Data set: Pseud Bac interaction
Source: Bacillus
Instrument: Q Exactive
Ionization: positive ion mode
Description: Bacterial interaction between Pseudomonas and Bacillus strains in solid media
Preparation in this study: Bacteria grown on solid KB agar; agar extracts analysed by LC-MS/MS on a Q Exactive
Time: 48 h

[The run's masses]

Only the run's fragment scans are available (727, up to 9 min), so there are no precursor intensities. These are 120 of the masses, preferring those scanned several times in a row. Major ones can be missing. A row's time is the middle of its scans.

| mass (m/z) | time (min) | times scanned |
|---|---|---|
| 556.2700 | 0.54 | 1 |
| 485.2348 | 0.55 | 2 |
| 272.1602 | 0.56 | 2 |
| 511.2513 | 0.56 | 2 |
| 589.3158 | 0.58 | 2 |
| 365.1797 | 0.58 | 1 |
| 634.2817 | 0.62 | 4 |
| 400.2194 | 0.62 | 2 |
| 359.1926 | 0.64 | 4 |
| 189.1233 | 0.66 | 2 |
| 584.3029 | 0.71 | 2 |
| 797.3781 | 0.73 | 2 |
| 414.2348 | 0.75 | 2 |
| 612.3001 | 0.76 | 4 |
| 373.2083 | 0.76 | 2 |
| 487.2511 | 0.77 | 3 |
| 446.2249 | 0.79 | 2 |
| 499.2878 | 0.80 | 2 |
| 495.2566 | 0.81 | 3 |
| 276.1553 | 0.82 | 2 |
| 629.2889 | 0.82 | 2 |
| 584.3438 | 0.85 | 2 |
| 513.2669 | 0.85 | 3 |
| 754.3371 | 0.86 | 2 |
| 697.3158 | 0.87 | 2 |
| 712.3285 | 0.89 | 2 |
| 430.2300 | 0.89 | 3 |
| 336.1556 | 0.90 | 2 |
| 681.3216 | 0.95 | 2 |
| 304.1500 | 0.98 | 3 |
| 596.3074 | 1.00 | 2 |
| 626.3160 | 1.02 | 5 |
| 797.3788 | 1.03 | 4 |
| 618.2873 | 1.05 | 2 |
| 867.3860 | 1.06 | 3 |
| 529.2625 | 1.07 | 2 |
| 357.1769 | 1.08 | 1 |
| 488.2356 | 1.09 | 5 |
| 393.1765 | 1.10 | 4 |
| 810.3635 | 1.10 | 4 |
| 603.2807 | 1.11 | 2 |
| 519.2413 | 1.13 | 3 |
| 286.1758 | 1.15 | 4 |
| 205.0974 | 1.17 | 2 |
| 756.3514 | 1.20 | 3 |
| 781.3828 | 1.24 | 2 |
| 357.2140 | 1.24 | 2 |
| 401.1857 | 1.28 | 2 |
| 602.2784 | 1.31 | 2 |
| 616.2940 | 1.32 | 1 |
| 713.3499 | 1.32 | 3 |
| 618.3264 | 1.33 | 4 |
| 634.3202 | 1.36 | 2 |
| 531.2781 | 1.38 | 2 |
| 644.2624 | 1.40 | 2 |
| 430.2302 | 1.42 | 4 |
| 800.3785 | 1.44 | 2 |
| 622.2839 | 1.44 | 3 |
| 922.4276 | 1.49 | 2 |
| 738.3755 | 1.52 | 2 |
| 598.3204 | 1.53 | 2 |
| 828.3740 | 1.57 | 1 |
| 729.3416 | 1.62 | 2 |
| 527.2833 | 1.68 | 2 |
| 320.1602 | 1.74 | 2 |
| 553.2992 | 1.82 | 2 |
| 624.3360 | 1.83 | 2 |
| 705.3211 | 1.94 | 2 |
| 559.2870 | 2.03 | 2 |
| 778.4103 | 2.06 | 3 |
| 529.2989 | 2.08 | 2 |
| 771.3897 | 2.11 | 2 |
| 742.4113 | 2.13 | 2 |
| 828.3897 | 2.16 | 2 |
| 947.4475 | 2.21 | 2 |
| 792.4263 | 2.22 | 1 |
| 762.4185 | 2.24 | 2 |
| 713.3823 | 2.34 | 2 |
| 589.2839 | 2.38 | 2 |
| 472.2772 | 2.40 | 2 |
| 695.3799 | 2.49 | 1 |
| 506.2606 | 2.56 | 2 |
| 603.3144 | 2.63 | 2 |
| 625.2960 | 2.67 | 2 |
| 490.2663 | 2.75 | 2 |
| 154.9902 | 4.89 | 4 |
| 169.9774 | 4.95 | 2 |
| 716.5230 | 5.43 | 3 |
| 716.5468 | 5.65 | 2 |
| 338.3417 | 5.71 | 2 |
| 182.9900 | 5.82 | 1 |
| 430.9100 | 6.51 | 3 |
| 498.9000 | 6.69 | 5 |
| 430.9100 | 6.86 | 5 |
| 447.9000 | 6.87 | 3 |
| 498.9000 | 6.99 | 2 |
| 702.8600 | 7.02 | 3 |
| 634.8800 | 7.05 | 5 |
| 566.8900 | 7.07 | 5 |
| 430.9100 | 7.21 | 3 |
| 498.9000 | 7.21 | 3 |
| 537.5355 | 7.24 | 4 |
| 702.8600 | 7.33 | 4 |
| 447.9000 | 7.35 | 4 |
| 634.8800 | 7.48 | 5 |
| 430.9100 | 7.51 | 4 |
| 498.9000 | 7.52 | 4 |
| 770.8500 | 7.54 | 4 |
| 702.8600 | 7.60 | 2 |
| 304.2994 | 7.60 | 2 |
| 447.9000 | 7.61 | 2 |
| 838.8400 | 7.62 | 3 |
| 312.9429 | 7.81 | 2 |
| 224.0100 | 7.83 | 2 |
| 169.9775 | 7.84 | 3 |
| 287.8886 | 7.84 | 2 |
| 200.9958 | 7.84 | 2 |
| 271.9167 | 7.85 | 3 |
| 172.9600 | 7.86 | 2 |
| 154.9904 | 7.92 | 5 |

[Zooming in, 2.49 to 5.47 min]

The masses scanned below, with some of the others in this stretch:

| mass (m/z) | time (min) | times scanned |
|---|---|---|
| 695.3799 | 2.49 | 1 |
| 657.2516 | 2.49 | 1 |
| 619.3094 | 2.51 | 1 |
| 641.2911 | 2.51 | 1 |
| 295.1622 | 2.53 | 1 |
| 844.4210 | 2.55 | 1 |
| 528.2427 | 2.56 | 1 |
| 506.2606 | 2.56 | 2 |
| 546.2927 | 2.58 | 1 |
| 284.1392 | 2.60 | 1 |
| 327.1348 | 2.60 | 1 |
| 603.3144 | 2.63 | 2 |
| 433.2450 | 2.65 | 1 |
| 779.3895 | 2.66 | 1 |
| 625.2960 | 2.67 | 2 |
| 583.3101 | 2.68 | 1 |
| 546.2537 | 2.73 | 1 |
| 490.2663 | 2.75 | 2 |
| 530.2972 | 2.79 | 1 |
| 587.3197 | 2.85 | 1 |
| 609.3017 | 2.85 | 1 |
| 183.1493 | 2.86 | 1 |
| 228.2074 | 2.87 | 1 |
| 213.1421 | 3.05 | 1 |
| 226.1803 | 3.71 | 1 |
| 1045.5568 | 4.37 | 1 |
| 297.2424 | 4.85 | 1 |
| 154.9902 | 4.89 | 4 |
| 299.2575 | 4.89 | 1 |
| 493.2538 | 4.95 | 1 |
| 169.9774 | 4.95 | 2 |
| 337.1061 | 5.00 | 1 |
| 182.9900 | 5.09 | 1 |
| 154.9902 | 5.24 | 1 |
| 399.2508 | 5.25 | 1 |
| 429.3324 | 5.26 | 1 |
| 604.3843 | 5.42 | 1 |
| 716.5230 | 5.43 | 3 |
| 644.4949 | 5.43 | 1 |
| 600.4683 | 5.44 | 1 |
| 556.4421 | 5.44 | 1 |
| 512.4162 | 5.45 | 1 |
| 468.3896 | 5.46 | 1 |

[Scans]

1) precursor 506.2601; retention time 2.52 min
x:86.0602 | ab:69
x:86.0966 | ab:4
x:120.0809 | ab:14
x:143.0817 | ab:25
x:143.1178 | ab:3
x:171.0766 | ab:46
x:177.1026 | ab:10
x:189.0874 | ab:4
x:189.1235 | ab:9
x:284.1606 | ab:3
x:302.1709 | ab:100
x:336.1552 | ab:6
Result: Likely formula C24H35N5O7 ([M+H]+, ion C24H36N5O7+). Likely class: Carboxylic acids and derivatives.
Peak formulas, by exact mass: 86.0602 C4H8NO+; 86.0966 C5H12N+; 120.0809 C8H10N+; 143.0817 C6H11N2O2+; 171.0766 C7H11N2O3+; 177.1026 C10H13N2O+; 189.0874 C7H13N2O4+; 189.1235 C8H17N2O3+; 302.1709 C13H24N3O5+; 336.1552 C16H22N3O5+

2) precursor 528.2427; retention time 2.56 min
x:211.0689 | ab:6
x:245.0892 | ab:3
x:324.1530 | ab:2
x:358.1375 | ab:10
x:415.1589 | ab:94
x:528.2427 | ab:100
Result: Appears at about the same time as scan 1, and together they fit one molecule, C24H35N5O7, as [M+H]+ there and [M+Na]+ here. The ion is then C24H35N5NaO7+.
Peak formulas, by exact mass: 211.0689 C7H12N2NaO4+; 358.1375 C16H21N3NaO5+; 415.1589 C18H24N4NaO6+; 528.2427 precursor

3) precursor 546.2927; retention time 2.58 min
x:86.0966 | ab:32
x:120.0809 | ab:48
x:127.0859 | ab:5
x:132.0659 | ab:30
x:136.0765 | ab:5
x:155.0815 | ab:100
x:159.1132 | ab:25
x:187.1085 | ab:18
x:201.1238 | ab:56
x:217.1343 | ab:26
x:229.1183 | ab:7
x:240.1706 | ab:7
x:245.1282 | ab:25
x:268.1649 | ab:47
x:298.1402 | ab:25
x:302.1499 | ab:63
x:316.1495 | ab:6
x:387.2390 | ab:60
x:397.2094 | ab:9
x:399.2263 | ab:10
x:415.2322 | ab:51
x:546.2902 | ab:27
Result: Likely formula C27H39N5O7 ([M+H]+, ion C27H40N5O7+).
Peak formulas, by exact mass: 86.0966 C5H12N+; 120.0809 C8H10N+; 132.0659 C5H10NO3+; 136.0765 C8H10NO+; 159.1132 C7H15N2O2+; 187.1085 C8H15N2O3+; 201.1238 C9H17N2O3+; 217.1343 C13H17N2O+; 229.1183 C10H17N2O4+; 240.1706 C12H22N3O2+; 245.1282 C14H17N2O2+; 268.1649 C13H22N3O3+; 298.1402 C13H20N3O5+; 302.1499 C16H20N3O3+; 316.1495 C13H22N3O6+; 415.2322 C19H33N3O7+•; 546.2902 precursor

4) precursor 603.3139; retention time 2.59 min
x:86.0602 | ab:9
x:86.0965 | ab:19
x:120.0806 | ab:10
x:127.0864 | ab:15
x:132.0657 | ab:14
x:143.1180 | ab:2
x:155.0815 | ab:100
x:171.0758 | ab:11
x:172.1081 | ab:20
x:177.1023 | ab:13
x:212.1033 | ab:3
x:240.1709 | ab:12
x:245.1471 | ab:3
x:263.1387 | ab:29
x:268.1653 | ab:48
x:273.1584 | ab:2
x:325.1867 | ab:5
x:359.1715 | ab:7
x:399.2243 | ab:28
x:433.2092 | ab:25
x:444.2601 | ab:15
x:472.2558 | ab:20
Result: Likely formula C29H42N6O8 ([M+H]+, ion C29H43N6O8+).
Peak formulas, by exact mass: 86.0602 C4H8NO+; 86.0965 C5H12N+; 120.0806 C8H10N+; 132.0657 C5H10NO3+; 171.0758 C7H11N2O3+; 172.1081 C7H14N3O2+; 177.1023 C10H13N2O+; 240.1709 C12H22N3O2+; 263.1387 C14H19N2O3+; 268.1653 C13H22N3O3+; 359.1715 C18H23N4O4+; 399.2243 C18H31N4O6+; 433.2092 C21H29N4O6+; 472.2558 C24H34N5O5+

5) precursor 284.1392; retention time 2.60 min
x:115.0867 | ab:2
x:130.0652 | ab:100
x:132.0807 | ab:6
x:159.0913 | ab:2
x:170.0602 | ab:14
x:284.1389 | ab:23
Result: C16H17N3O2, seen as [M+H]+. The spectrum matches cyclo(L-Trp-L-Pro), O=C1NC(Cc2c[nH]c3ccccc23)C(=O)N2CCCC12 (MSI level 2).
Peak formulas, by exact mass: 115.0867 C5H11N2O+; 130.0652 C9H8N+ indolylmethyl (quinolinium); 132.0807 C9H10N+ (piece *Cc1c[nH]c2ccccc12); 159.0913 C10H11N2+ tryptophan immonium; 170.0602 C11H8NO+; 284.1389 precursor

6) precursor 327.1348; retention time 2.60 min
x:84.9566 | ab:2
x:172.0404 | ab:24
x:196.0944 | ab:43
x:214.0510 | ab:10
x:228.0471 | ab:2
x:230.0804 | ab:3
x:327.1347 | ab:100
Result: Likely formula C13H24N2O4S ([M+Na]+, ion C13H24N2NaO4S+). Likely class: Carboxylic acids and derivatives.
Possible structures for C13H24N2O4S [M+Na]+ (probability): CSCCC(NC(=O)C(CC(C)C)NC(C)=O)C(=O)O (in silico), p=0.05; 2-(6-acetamidohexanoylamino)-4-methylsulfanylbutanoic acid, CSCCC(NC(=O)CCCCCNC(C)=O)C(=O)O, p=0.04; CCC(C)C(NC(C)=O)C(=O)NC(CCSC)C(=O)O (in silico), p=0.03; other, p=0.88
Peak formulas, by exact mass: 172.0404 C5H11NNaO2S+; 196.0944 C8H15NNaO3+; 214.0510 C7H13NNaO3S+; 327.1347 precursor

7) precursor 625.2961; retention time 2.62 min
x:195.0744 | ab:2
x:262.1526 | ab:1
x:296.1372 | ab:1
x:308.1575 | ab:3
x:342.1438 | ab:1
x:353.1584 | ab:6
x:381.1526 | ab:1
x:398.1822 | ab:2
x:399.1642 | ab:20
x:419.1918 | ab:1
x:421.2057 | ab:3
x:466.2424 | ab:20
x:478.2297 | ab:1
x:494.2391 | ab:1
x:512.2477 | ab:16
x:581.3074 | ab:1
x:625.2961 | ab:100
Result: Elutes with scan 4, and the two masses fit one molecule, C29H42N6O8, as [M+H]+ there and [M+Na]+ here. So this ion is probably C29H42N6NaO8+.
Peak formulas, by exact mass: 195.0744 C7H12N2NaO3+; 262.1526 C12H21N3NaO2+; 399.1642 C18H24N4NaO5+; 421.2057 C18H30N4NaO6+; 512.2477 C24H35N5NaO6+; 581.3074 C28H42N6NaO6+; 625.2961 precursor

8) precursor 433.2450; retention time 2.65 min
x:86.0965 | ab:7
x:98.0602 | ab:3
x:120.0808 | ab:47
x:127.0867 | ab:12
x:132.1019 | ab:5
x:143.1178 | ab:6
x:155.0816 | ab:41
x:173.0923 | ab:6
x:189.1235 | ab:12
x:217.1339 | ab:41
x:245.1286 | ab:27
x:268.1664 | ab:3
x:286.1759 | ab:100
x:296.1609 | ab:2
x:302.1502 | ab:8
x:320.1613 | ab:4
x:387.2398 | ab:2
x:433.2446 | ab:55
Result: Likely formula C22H32N4O5 ([M+H]+, ion C22H33N4O5+). Likely class: Polypeptides.
Possible structures for C22H32N4O5 [M+H]+ (probability): CCC(C)C(NC(=O)CNC(=O)C1CCCN1C(=O)C(N)Cc1ccccc1)C(=O)O (in silico), p=0.09; CC(C)CC(NC(=O)CNC(=O)C1CCCN1C(=O)C(N)Cc1ccccc1)C(=O)O (in silico), p=0.05; other, p=0.86
Peak formulas, by exact mass: 86.0965 C5H12N+; 120.0808 C8H10N+; 132.1019 C6H14NO2+; 143.1178 C7H15N2O+; 173.0923 C7H13N2O3+; 189.1235 C8H17N2O3+; 217.1339 C13H17N2O+; 245.1286 C14H17N2O2+; 286.1759 C13H24N3O4+; 302.1502 C16H20N3O3+; 433.2446 precursor

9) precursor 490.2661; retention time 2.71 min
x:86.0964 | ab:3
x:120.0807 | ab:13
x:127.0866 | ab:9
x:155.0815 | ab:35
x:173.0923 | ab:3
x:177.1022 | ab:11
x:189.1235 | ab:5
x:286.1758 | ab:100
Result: Likely formula C24H35N5O6 ([M+H]+, ion C24H36N5O6+). Likely class: Polypeptides.
Peak formulas, by exact mass: 120.0807 C8H10N+; 177.1022 C10H13N2O+; 189.1235 C8H17N2O3+; 286.1758 C13H24N3O4+

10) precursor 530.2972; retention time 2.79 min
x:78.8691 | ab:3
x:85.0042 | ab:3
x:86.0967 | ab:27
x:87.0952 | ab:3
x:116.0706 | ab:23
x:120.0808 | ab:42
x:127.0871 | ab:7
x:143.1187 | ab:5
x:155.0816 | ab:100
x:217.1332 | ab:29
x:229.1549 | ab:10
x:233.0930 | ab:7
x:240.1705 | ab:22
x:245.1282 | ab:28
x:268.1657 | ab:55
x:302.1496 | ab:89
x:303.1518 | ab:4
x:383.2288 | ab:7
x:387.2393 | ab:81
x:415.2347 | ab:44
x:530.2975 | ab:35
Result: Likely formula C27H39N5O6 ([M+H]+, ion C27H40N5O6+). Likely class: Polypeptides.
Possible structures for C27H39N5O6 [M+H]+ (probability): CCC(C)C(NC(=O)CNC(=O)C1CCCN1C(=O)C(N)Cc1ccccc1)C(=O)N1CCCC1C(=O)O (in silico), p=0.13; CC(C)CC(NC(=O)CNC(=O)C1CCCN1C(=O)C(N)Cc1ccccc1)C(=O)N1CCCC1C(=O)O (in silico), p=0.06; other, p=0.81
Peak formulas, by exact mass: 86.0967 C5H12N+; 116.0706 C5H10NO2+; 120.0808 C8H10N+; 143.1187 C7H15N2O+; 217.1332 C13H17N2O+; 229.1549 C11H21N2O3+; 233.0930 C12H13N2O3+; 240.1705 C12H22N3O2+; 245.1282 C14H17N2O2+; 268.1657 C13H22N3O3+; 302.1496 C16H20N3O3+; 383.2288 C18H31N4O5+; 387.2393 C21H31N4O3+; 415.2347 C22H31N4O4+; 530.2975 precursor

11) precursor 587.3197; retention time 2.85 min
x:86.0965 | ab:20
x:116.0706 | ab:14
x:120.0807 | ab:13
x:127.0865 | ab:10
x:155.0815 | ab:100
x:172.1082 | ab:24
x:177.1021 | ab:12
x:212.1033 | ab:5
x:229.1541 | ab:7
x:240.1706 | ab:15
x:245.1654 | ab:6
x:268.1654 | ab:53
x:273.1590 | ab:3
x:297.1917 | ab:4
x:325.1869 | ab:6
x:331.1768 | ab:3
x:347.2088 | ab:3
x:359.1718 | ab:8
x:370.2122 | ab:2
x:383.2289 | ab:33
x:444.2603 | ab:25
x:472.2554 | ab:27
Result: Likely formula C29H42N6O7 ([M+H]+, ion C29H43N6O7+).
Possible structures for C29H42N6O7 [M+H]+ (probability): CCC(C)C(NC(=O)CNC(=O)C1CCCN1C(=O)C(Cc1ccccc1)NC(=O)CN)C(=O)N1CCCC1C(=O)O (in silico), p=0.09; CC(C)CC(NC(=O)CNC(=O)C1CCCN1C(=O)C(Cc1ccccc1)NC(=O)CN)C(=O)N1CCCC1C(=O)O (in silico), p=0.04; other, p=0.87
Peak formulas, by exact mass: 86.0965 C5H12N+; 116.0706 C5H10NO2+; 120.0807 C8H10N+; 172.1082 C7H14N3O2+; 177.1021 C10H13N2O+; 212.1033 C9H14N3O3+; 229.1541 C11H21N2O3+; 240.1706 C12H22N3O2+; 245.1654 C15H21N2O+; 268.1654 C13H22N3O3+; 325.1869 C15H25N4O4+; 359.1718 C18H23N4O4+; 383.2289 C18H31N4O5+; 444.2603 C23H34N5O4+; 472.2554 C24H34N5O5+

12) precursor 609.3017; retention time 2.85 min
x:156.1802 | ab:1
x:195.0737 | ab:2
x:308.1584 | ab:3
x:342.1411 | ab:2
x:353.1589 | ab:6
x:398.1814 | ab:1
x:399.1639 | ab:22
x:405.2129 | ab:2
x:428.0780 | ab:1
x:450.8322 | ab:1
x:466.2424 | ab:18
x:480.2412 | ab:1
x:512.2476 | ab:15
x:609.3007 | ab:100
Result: Elutes with scan 11, and the two masses fit one molecule, C29H42N6O7, as [M+H]+ there and [M+Na]+ here. That would make the ion C29H42N6NaO7+.
Peak formulas, by exact mass: 195.0737 C7H12N2NaO3+; 308.1584 C13H23N3NaO4+; 342.1411 C13H20N5O6+; 399.1639 C18H24N4NaO5+; 405.2129 C20H29N4O5+; 466.2424 C23H33N5NaO4+; 512.2476 C24H35N5NaO6+; 609.3007 precursor

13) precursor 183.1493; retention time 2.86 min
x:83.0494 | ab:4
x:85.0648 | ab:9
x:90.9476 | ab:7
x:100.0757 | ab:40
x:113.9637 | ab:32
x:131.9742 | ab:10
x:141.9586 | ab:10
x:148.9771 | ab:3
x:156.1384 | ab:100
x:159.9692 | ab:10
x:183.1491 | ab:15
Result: Likely formula C10H18N2O ([M+H]+, ion C10H19N2O+).
Peak formulas, by exact mass: 85.0648 C5H9O+; 100.0757 C5H10NO+; 156.1384 C9H18NO+; 183.1491 precursor

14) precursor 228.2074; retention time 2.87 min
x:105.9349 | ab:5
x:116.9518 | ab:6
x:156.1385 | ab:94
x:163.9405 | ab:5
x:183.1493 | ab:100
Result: Ion formula probably C12H26N3O+.
Peak formulas, by exact mass: 156.1385 C9H18NO+; 183.1493 C10H19N2O+

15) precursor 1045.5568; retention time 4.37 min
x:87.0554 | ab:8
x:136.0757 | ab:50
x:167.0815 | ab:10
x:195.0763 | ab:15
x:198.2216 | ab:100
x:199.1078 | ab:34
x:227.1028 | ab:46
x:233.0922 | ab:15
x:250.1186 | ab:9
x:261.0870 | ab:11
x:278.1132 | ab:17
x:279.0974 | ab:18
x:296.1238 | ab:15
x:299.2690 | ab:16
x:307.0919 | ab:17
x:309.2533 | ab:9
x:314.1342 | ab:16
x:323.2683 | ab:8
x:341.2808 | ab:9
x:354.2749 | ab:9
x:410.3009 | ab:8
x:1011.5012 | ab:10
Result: [M+H]+ of C49H76N10O15; a weak lead is Bacillomycin D1, CC(C)CCCCCCCCCC1CC(=O)NC(CC(N)=O)C(=O)NC(Cc2ccc(O)cc2)C(=O)NC(CC(N)=O)C(=O)N2CCCC2C(=O)NC(CCC(=O)O)C(=O)NC(CO)C(=O)NC(C(C)O)C(=O)N1 or something close to it.
Peak formulas, by exact mass: 87.0554 C3H7N2O+; 136.0757 C8H10NO+; 167.0815 C8H11N2O2+; 195.0763 C9H11N2O3+; 198.2216 C13H28N+; 199.1078 C9H15N2O3+; 227.1028 C10H15N2O4+; 233.0922 C12H13N2O3+; 250.1186 C12H16N3O3+; 261.0870 C13H13N2O4+; 278.1132 C13H16N3O4+; 279.0974 C13H15N2O5+; 296.1238 C13H18N3O5+; 299.2690 C17H35N2O2+; 307.0919 C14H15N2O6+; 309.2533 C18H33N2O2+; 314.1342 C13H20N3O6+; 341.2808 C19H37N2O3+; 354.2749 C19H36N3O3+; 410.3009 C22H40N3O4+

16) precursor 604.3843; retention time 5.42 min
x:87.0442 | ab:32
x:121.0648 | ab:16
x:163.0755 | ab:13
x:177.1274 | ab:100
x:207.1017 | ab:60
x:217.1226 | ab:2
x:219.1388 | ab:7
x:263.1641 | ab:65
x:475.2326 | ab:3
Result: [M+NH4]+ of C34H50O8, probably Cc1cc(CCC(=O)OCCOCCOCCOC(=O)CCc2cc(C)c(O)c(C(C)(C)C)c2)cc(C(C)(C)C)c1O. Likely class: Benzene and substituted derivatives.
Possible structures for C34H50O8 [M+NH4]+ (probability): Cc1cc(CCC(=O)OCCOCCOCCOC(=O)CCc2cc(C)c(O)c(C(C)(C)C)c2)cc(C(C)(C)C)c1O, p=0.85; other, p=0.15
Peak formulas, by exact mass: 87.0442 C4H7O2+; 121.0648 C8H9O+; 163.0755 C10H11O2+; 177.1274 C12H17O+ (piece *Cc1cc(C)c(O)c(C(C)(C)C)c1); 207.1017 C12H15O3+; 219.1388 C14H19O2+ (piece *C(=O)CCc1cc(C)c(O)c(C(C)(C)C)c1); 263.1641 C16H23O3+ (piece *CCOC(=O)CCc1cc(C)c(O)c(C(C)(C)C)c1)

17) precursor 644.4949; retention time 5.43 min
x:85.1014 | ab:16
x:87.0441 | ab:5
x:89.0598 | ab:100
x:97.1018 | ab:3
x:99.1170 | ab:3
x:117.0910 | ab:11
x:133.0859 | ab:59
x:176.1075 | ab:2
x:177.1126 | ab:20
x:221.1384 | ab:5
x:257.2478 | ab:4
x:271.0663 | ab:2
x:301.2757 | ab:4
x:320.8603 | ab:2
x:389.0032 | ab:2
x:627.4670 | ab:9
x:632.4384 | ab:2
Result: [M+NH4]+ of C32H66O11; a weak lead is CCCCCCCCCCCCOCCOCCOCCOCCOCCOCCOCCOCCOCCOCCO or something close to it. Likely class: Organooxygen compounds.
Peak formulas, by exact mass: 85.1014 C6H13+; 87.0441 C4H7O2+; 89.0598 C4H9O2+; 117.0910 C6H13O2+; 133.0859 C6H13O3+; 177.1126 C8H17O4+; 221.1384 C10H21O5+; 627.4670 C32H67O11+

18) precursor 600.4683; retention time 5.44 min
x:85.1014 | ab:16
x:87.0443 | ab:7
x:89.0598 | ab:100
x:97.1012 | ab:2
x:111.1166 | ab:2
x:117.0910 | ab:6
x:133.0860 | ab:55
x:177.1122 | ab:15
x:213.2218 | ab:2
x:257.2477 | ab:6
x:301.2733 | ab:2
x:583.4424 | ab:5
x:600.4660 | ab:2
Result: [M+NH4]+ of C30H62O10; a weak lead is CCCCCCCCCCOCC(C)OCC(C)OCCOCCOCCOCCOCCOCCOCCO or something close to it. Likely class: Organooxygen compounds.
Peak formulas, by exact mass: 85.1014 C6H13+; 87.0443 C4H7O2+; 89.0598 C4H9O2+; 117.0910 C6H13O2+; 133.0860 C6H13O3+; 177.1122 C8H17O4+; 257.2477 C16H33O2+; 583.4424 C30H63O10+; 600.4660 precursor

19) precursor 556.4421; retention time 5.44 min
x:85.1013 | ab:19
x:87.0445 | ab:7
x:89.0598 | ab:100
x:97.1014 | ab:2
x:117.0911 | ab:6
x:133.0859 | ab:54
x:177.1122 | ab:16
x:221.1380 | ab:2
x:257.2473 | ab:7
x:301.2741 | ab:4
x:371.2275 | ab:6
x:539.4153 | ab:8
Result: [M+NH4]+ of C28H58O9; a weak lead is Octaethylene glycol monododecyl ether, CCCCCCCCCCCCOCCOCCOCCOCCOCCOCCOCCOCCO or something close to it.
Peak formulas, by exact mass: 85.1013 C6H13+; 87.0445 C4H7O2+; 89.0598 C4H9O2+; 117.0911 C6H13O2+; 133.0859 C6H13O3+; 177.1122 C8H17O4+; 257.2473 C16H33O2+; 371.2275 C16H35O9+; 539.4153 C28H59O9+

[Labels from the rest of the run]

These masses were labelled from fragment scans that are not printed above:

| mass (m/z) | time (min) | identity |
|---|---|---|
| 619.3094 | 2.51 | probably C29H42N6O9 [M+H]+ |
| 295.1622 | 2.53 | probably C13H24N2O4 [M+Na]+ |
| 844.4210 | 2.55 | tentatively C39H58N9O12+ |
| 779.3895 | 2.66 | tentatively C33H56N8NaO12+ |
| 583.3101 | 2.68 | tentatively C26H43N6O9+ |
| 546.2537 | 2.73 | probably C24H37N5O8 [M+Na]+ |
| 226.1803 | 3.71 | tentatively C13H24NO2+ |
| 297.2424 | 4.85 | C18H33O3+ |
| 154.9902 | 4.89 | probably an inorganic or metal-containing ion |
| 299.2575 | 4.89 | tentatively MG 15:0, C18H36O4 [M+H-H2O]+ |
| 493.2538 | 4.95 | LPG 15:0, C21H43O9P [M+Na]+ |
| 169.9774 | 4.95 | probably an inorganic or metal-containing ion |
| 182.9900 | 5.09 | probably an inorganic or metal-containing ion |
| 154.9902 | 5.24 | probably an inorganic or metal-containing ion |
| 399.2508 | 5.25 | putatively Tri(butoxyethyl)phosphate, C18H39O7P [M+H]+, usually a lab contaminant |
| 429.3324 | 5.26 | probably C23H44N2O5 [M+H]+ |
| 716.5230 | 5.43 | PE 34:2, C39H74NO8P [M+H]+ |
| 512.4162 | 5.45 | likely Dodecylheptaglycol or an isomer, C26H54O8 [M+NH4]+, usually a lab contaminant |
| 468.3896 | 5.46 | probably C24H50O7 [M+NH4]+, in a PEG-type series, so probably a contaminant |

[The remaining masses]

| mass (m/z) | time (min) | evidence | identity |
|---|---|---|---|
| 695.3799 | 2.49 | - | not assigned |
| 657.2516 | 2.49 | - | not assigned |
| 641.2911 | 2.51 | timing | probably [M+Na]+ of the molecule that gives 619.3094 (C29H42N6O9) |
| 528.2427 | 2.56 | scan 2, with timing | probably [M+Na]+ of the molecule that gives 506.2606 (C24H35N5O7) |
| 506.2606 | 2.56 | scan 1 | probably C24H35N5O7 [M+H]+ |
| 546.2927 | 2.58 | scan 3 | probably C27H39N5O7 [M+H]+ |
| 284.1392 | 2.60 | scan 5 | putatively cyclo(L-Trp-L-Pro), C16H17N3O2 [M+H]+ |
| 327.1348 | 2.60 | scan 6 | probably C13H24N2O4S [M+Na]+ |
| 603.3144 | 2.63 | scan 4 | probably C29H42N6O8 [M+H]+ |
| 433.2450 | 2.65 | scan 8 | probably C22H32N4O5 [M+H]+ |
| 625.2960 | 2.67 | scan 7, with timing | probably [M+Na]+ of the molecule that gives 603.3144 (C29H42N6O8) |
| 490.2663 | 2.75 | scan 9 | probably C24H35N5O6 [M+H]+ |
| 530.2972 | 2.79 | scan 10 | probably C27H39N5O6 [M+H]+ |
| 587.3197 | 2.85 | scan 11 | probably C29H42N6O7 [M+H]+ |
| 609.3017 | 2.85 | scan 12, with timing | probably [M+Na]+ of the molecule that gives 587.3197 (C29H42N6O7) |
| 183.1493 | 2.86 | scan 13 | probably C10H18N2O [M+H]+ |
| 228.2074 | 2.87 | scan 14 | tentatively C12H26N3O+ |
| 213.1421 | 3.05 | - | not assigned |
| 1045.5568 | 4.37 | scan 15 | tentatively Bacillomycin D1 or an isomer, C49H76N10O15 [M+H]+ |
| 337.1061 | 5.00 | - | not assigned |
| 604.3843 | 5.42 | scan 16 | likely Cc1cc(CCC(=O)OCCOCCOCCOC(=O)CCc2cc(C)c(O)c(C(C)(C)C)c2)cc(C(C)(C)C)c1O, C34H50O8 [M+NH4]+, usually a lab contaminant |
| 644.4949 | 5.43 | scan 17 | tentatively CCCCCCCCCCCCOCCOCCOCCOCCOCCOCCOCCOCCOCCOCCO or an isomer, C32H66O11 [M+NH4]+, usually a lab contaminant |
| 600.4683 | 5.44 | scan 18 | tentatively CCCCCCCCCCOCC(C)OCC(C)OCCOCCOCCOCCOCCOCCOCCO or an isomer, C30H62O10 [M+NH4]+, usually a lab contaminant |
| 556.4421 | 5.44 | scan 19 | tentatively Octaethylene glycol monododecyl ether or an isomer, C28H58O9 [M+NH4]+, usually a lab contaminant |

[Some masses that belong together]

- At 2.51 min, 2 masses probably come from one molecule, C29H42N6O9: 619.3094 [M+H]+ and 641.2911 [M+Na]+.
- At 2.56 min, 2 masses probably come from one molecule, C24H35N5O7: 506.2606 [M+H]+ and 528.2427 [M+Na]+.
- At 2.63 min, 2 masses probably come from one molecule, C29H42N6O8: 603.3144 [M+H]+ and 625.2960 [M+Na]+.
- At 2.85 min, 2 masses probably come from one molecule, C29H42N6O7: 587.3197 [M+H]+ and 609.3017 [M+Na]+.